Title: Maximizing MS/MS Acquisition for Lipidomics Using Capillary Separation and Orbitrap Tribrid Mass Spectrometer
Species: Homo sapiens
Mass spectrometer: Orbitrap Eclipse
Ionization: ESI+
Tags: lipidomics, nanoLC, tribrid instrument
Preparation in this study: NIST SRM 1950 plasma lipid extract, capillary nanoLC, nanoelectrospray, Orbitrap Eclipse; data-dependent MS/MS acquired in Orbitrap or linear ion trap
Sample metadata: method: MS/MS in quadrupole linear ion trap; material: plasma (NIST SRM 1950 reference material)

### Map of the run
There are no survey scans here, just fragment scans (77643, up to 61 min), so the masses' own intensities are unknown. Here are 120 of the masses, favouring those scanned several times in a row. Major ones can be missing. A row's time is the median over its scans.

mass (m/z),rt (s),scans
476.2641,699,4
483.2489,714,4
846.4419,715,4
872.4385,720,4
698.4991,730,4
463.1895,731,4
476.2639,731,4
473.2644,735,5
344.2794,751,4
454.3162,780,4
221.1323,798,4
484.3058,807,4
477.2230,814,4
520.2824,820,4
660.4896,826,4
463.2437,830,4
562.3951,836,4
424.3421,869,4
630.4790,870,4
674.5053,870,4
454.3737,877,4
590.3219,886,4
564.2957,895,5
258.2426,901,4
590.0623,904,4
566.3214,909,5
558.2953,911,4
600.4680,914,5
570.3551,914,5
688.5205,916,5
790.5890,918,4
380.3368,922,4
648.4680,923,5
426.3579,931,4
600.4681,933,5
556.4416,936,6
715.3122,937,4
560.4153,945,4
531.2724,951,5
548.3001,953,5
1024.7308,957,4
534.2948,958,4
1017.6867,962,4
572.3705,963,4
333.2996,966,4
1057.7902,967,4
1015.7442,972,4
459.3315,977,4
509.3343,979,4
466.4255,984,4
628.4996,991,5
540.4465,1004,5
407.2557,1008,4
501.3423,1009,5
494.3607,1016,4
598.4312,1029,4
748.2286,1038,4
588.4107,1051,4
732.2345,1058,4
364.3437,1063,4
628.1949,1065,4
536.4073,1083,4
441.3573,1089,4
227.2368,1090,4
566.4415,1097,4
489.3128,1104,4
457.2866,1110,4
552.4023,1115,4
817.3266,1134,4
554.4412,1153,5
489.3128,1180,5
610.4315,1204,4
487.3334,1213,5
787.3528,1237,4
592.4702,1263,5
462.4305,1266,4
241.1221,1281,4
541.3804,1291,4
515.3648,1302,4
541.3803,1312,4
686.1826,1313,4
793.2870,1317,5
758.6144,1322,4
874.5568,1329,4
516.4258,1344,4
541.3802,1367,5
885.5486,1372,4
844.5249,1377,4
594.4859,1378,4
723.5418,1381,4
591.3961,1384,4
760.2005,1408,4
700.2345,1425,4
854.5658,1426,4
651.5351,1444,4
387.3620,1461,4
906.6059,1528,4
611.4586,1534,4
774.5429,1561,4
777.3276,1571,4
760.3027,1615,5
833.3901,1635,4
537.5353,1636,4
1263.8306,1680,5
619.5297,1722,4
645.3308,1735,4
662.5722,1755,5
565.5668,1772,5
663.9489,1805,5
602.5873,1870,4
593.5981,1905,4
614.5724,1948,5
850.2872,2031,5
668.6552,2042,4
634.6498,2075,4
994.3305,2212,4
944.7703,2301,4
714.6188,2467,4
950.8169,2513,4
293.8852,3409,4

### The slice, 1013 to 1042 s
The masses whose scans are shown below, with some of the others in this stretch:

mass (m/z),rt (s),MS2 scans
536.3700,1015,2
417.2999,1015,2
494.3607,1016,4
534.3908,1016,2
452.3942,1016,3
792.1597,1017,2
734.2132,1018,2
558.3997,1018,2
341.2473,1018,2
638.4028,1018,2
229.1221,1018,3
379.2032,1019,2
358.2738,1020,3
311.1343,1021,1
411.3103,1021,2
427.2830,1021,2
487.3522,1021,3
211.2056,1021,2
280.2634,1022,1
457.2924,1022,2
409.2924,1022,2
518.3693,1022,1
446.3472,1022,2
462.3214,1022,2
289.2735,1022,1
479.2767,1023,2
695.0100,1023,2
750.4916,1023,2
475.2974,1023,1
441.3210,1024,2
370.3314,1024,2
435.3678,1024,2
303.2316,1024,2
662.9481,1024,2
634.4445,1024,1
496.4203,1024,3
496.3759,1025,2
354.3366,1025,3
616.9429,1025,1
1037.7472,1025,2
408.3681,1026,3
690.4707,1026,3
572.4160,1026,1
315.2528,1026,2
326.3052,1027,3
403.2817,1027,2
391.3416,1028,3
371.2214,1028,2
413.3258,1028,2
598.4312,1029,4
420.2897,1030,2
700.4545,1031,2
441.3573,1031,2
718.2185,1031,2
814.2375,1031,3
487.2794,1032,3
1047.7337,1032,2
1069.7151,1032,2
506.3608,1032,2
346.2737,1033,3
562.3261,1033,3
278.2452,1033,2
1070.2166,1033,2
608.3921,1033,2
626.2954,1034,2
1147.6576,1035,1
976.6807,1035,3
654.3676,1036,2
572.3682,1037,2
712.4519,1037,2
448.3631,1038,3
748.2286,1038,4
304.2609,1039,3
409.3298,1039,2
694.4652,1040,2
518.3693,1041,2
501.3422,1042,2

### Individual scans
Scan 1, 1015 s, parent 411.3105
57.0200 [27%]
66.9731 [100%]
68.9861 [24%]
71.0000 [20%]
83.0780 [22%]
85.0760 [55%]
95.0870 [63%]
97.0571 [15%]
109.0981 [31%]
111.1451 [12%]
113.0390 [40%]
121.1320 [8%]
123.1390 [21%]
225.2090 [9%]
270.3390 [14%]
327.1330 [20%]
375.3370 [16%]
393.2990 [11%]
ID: Mass differences fit H2O to 393.2990. No confident formula. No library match.

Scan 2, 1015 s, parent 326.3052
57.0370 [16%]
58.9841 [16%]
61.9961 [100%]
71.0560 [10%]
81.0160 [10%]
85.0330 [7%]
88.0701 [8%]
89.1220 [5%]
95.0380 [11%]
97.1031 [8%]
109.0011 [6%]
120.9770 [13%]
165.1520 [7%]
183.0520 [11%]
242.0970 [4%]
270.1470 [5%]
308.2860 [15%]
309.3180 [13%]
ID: Ion formula probably C20H40NO2+. Some main peaks are unassigned, so the spectrum may be mixed.

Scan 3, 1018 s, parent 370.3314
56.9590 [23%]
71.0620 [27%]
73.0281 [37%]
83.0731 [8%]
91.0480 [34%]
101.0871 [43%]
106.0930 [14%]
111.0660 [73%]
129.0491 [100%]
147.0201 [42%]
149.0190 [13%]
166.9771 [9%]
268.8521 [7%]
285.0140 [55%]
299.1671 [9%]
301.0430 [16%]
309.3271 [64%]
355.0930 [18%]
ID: Ion formula probably C22H44NO3+. Some main peaks are unassigned, so the spectrum may be mixed.

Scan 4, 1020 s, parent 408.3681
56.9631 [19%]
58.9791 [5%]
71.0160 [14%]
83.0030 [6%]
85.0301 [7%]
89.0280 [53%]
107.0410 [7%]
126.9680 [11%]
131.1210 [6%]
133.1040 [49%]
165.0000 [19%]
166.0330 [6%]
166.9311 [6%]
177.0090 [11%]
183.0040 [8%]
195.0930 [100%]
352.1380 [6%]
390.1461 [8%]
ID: The ion is C22H50NO5+. A better scan would help confirm this. Some main peaks are unassigned, so the spectrum may be mixed.

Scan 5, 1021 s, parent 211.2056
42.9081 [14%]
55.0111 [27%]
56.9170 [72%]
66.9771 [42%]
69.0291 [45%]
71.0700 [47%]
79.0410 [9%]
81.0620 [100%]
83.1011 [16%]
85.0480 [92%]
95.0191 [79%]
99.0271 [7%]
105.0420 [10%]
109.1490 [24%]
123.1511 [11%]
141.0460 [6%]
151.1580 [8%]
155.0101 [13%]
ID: The ion is C14H27O+. A better scan would help confirm this. Some main peaks are unassigned, so the spectrum may be mixed.

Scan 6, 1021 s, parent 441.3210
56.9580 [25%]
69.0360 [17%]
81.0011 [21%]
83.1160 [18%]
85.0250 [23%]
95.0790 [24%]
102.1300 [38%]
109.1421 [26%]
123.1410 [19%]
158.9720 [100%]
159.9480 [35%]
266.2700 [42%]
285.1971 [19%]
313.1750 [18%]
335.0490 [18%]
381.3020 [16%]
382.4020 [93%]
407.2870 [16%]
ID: The ion is C25H45O6+. A better scan would help confirm this. Some main peaks are unassigned, so the spectrum may be mixed.

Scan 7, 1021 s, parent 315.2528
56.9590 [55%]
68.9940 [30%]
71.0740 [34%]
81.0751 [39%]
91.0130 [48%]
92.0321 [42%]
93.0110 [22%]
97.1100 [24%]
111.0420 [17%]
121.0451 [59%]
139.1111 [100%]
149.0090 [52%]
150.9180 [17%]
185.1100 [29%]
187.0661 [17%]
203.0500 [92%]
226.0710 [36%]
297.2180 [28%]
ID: The ion is C18H35O4+. Some main peaks are unassigned, so the spectrum may be mixed.

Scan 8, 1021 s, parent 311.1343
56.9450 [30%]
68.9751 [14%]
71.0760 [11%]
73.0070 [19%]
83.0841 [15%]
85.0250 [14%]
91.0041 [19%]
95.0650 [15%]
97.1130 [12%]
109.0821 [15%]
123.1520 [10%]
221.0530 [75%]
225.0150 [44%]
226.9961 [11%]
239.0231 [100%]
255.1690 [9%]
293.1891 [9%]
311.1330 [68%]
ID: Likely metal adduct ion. A better scan would help confirm this. Estimated probability 0.85.

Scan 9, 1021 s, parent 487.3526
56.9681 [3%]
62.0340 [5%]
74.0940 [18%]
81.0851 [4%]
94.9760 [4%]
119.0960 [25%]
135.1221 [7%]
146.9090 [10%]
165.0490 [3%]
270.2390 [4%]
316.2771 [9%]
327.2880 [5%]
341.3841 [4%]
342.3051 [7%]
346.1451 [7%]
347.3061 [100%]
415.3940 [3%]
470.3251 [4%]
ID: Ion formula probably C29H47N2O4+.

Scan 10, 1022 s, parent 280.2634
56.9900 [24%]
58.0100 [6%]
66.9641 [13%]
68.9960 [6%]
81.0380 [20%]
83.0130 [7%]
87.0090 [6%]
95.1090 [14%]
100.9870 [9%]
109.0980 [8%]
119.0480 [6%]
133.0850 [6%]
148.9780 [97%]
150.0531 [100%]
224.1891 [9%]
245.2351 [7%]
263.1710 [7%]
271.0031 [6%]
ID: Ion formula probably C18H34NO+. Some main peaks are unassigned, so the spectrum may be mixed.

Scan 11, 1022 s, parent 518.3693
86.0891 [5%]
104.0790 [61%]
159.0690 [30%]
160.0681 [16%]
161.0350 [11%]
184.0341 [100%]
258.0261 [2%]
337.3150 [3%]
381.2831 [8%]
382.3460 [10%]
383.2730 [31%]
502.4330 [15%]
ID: Ion formula probably C27H52NO8+. Another ion of the same compound would help confirm this. Some main peaks are unassigned, so the spectrum may be mixed.

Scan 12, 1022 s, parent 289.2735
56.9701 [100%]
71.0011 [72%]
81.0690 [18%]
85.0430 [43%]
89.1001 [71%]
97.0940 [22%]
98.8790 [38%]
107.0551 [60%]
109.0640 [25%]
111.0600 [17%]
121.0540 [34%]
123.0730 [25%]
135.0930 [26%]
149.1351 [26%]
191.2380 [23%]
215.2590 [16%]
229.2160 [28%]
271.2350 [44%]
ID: No confident formula. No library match.

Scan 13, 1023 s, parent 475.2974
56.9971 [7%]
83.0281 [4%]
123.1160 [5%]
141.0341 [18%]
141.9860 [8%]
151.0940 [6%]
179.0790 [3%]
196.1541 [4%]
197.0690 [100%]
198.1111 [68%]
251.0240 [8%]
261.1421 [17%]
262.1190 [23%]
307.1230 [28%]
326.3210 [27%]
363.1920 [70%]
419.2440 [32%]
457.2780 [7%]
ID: The ion is C28H44O4P+. A better scan would help confirm this. Some main peaks are unassigned, so the spectrum may be mixed.

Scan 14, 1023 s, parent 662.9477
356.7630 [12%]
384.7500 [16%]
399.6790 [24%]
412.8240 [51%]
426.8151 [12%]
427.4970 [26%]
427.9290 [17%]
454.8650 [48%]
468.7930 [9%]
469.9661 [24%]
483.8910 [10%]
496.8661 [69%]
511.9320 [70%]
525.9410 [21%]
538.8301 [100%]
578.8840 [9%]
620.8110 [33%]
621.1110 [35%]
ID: Likely inorganic or metal-containing ion. Estimated probability 0.65.

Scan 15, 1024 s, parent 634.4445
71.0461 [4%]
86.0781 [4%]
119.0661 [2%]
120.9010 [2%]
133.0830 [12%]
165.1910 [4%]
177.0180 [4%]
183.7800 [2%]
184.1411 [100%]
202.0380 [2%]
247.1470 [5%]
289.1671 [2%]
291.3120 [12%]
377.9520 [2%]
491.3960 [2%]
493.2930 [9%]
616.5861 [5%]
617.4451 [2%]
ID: Ion formula probably C33H65NO8P+. Some main peaks are unassigned, so the spectrum may be mixed.

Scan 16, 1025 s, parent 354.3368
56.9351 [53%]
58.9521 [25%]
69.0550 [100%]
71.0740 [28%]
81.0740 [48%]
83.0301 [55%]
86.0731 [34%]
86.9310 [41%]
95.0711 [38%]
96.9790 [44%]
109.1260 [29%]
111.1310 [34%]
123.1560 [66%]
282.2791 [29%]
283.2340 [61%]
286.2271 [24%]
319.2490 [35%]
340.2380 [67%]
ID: Ion formula probably C22H44NO2+. Some main peaks are unassigned, so the spectrum may be mixed.

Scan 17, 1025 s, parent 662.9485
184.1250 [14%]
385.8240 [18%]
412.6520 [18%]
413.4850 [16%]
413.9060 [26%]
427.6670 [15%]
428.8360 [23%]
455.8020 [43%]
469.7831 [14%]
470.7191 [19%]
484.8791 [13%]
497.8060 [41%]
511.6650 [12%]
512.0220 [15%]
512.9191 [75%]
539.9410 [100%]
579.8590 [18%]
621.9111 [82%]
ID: Likely inorganic or metal-containing ion. Estimated probability 0.65.

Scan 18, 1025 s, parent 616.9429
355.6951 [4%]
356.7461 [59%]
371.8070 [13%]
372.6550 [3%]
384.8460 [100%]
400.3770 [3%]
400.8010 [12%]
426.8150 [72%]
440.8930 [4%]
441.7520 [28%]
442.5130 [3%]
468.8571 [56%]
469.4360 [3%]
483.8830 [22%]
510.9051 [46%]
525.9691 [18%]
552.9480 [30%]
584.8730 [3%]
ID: Likely inorganic or metal-containing ion. Estimated probability 0.65.

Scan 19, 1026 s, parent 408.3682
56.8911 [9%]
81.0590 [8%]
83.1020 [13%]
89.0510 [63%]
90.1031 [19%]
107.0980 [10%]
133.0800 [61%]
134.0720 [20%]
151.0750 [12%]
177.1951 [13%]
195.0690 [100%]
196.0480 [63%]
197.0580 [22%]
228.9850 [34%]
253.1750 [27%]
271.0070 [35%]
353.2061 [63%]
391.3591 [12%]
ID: The ion is C22H50NO5+. A better scan would help confirm this. Some main peaks are unassigned, so the spectrum may be mixed.

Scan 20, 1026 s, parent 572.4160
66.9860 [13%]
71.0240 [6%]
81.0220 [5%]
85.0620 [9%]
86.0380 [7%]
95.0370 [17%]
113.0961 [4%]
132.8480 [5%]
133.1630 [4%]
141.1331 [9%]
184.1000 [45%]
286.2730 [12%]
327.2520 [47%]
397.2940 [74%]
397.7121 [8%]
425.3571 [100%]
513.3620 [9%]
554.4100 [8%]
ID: Ion formula probably C31H58NO8+.

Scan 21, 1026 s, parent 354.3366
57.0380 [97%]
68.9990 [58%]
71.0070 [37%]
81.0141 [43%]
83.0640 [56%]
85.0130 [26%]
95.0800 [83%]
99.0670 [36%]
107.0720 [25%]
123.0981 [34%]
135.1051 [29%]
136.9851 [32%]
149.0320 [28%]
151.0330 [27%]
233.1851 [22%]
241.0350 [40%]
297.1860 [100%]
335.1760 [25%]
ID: Ion formula probably C22H44NO2+. Some main peaks are unassigned, so the spectrum may be mixed.

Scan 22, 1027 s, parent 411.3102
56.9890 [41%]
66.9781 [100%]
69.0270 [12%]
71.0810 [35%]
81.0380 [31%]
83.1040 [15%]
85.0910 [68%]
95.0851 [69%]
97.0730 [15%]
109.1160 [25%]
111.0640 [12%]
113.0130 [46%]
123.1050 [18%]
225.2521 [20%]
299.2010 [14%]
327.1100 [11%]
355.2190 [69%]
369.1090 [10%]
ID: Ion formula probably C24H43O5+. Some main peaks are unassigned, so the spectrum may be mixed.

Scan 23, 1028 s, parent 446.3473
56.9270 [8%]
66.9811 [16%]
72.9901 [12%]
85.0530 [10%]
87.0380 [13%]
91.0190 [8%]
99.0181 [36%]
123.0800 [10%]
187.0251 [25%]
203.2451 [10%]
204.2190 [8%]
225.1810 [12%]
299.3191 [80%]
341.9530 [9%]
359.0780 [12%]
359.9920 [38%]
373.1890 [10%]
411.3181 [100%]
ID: Ion formula probably C24H48NO6+. Another ion of the same compound would help confirm this. Some main peaks are unassigned, so the spectrum may be mixed.

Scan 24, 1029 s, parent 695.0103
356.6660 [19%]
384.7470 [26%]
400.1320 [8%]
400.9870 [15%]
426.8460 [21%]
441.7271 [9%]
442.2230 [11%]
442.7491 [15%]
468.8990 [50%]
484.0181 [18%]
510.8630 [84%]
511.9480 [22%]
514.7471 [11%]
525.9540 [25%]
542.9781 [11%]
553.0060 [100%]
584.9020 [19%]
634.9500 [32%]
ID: Likely inorganic or metal-containing ion. Estimated probability 0.65.

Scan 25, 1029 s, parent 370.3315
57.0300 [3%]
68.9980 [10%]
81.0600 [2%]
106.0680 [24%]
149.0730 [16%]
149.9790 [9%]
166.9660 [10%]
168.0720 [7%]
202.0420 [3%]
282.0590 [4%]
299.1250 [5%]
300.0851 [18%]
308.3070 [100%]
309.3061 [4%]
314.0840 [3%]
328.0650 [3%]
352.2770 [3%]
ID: Ion formula probably C22H44NO3+. Estimated probability 0.82.

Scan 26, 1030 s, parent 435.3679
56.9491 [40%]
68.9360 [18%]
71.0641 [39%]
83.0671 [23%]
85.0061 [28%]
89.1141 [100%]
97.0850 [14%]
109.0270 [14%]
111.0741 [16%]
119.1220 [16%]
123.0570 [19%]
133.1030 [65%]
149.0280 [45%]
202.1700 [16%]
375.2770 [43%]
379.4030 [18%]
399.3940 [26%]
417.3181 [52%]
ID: The ion is C24H51O6+. A better scan would help confirm this. Some main peaks are unassigned, so the spectrum may be mixed.

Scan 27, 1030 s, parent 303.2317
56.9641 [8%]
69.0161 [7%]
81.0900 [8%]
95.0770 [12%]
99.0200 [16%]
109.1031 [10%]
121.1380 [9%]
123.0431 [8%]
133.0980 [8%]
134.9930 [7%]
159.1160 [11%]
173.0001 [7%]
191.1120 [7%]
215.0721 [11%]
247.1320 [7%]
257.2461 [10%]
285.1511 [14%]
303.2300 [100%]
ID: Ion formula probably C20H31O2+.

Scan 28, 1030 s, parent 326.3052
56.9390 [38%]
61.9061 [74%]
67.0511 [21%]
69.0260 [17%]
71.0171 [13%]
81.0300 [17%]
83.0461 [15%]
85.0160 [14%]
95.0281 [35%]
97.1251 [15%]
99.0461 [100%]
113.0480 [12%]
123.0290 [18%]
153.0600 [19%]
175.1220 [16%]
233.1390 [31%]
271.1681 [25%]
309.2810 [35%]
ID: The ion is C20H40NO2+. Some main peaks are unassigned, so the spectrum may be mixed.

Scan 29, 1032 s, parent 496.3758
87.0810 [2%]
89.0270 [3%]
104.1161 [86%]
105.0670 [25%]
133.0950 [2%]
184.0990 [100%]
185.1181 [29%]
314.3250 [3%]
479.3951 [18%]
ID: The ion is C25H55NO6P+. A better scan would help confirm this. Some main peaks are unassigned, so the spectrum may be mixed.

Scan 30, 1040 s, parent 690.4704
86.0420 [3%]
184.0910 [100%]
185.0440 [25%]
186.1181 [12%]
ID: Ion formula probably C36H69NO9P+. A better scan would help confirm this. Some main peaks are unassigned, so the spectrum may be mixed.

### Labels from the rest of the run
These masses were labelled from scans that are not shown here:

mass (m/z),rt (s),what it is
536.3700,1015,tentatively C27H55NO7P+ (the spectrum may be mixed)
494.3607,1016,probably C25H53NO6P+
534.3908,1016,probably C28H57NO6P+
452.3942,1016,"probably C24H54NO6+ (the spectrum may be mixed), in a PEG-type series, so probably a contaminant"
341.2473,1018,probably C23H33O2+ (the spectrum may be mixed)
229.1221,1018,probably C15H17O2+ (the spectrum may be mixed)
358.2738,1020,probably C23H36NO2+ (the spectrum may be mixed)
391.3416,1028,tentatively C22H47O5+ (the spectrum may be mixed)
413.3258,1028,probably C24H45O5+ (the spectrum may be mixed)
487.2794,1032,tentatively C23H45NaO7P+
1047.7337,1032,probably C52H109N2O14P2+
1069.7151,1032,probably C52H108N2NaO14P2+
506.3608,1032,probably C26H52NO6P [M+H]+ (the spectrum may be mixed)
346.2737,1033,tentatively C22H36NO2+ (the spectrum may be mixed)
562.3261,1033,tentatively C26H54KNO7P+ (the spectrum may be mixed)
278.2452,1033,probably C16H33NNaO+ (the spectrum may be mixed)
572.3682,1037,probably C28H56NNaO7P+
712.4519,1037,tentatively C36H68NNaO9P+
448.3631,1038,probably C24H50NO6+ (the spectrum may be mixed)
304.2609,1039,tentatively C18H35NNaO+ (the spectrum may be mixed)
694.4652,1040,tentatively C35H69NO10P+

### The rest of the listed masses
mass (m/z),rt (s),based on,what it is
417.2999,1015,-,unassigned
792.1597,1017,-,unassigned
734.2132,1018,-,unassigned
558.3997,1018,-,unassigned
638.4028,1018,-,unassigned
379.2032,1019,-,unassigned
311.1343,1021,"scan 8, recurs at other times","probably a metal adduct ion (perhaps background, or a peak's tail)"
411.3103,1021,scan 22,tentatively C24H43O5+ (the spectrum may be mixed)
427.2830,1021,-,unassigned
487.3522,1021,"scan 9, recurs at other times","tentatively C29H47N2O4+ (perhaps background, or a peak's tail)"
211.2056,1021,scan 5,probably C14H27O+ (the spectrum may be mixed)
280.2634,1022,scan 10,tentatively C18H34NO+ (the spectrum may be mixed)
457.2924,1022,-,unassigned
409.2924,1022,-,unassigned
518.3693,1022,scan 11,tentatively C27H52NO8+ (the spectrum may be mixed)
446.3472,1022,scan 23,tentatively C24H48NO6+ (the spectrum may be mixed)
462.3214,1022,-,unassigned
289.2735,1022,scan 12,unassigned
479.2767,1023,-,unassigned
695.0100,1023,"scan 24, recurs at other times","probably an inorganic or metal-containing ion (perhaps background, or a peak's tail)"
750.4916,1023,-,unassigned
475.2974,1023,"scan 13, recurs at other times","probably C28H44O4P+ (the spectrum may be mixed) (perhaps background, or a peak's tail)"
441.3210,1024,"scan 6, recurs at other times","probably C25H45O6+ (the spectrum may be mixed) (perhaps background, or a peak's tail)"
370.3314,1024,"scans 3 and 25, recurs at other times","tentatively C22H44NO3+ (the spectrum may be mixed) (perhaps background, or a peak's tail)"
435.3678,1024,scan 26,probably C24H51O6+ (the spectrum may be mixed)
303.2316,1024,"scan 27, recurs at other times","tentatively C20H31O2+ (perhaps background, or a peak's tail)"
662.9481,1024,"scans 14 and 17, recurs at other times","probably an inorganic or metal-containing ion (perhaps background, or a peak's tail)"
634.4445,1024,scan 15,tentatively C33H65NO8P+ (the spectrum may be mixed)
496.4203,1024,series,"probably a PEG-type polymer or detergent, one of a series 44.026 Da apart in neutral mass"
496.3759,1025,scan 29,probably C25H55NO6P+ (the spectrum may be mixed)
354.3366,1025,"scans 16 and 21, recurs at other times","tentatively C22H44NO2+ (the spectrum may be mixed) (perhaps background, or a peak's tail)"
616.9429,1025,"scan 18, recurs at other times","probably an inorganic or metal-containing ion (perhaps background, or a peak's tail)"
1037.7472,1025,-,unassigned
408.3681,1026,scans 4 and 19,"probably C22H50NO5+ (the spectrum may be mixed), in a PEG-type series, so probably a contaminant"
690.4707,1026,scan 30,tentatively C36H69NO9P+ (the spectrum may be mixed)
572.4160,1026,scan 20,tentatively C31H58NO8+
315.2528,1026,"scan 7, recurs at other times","probably C18H35O4+ (the spectrum may be mixed) (perhaps background, or a peak's tail)"
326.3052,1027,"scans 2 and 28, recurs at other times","tentatively C20H40NO2+ (the spectrum may be mixed) (perhaps background, or a peak's tail)"
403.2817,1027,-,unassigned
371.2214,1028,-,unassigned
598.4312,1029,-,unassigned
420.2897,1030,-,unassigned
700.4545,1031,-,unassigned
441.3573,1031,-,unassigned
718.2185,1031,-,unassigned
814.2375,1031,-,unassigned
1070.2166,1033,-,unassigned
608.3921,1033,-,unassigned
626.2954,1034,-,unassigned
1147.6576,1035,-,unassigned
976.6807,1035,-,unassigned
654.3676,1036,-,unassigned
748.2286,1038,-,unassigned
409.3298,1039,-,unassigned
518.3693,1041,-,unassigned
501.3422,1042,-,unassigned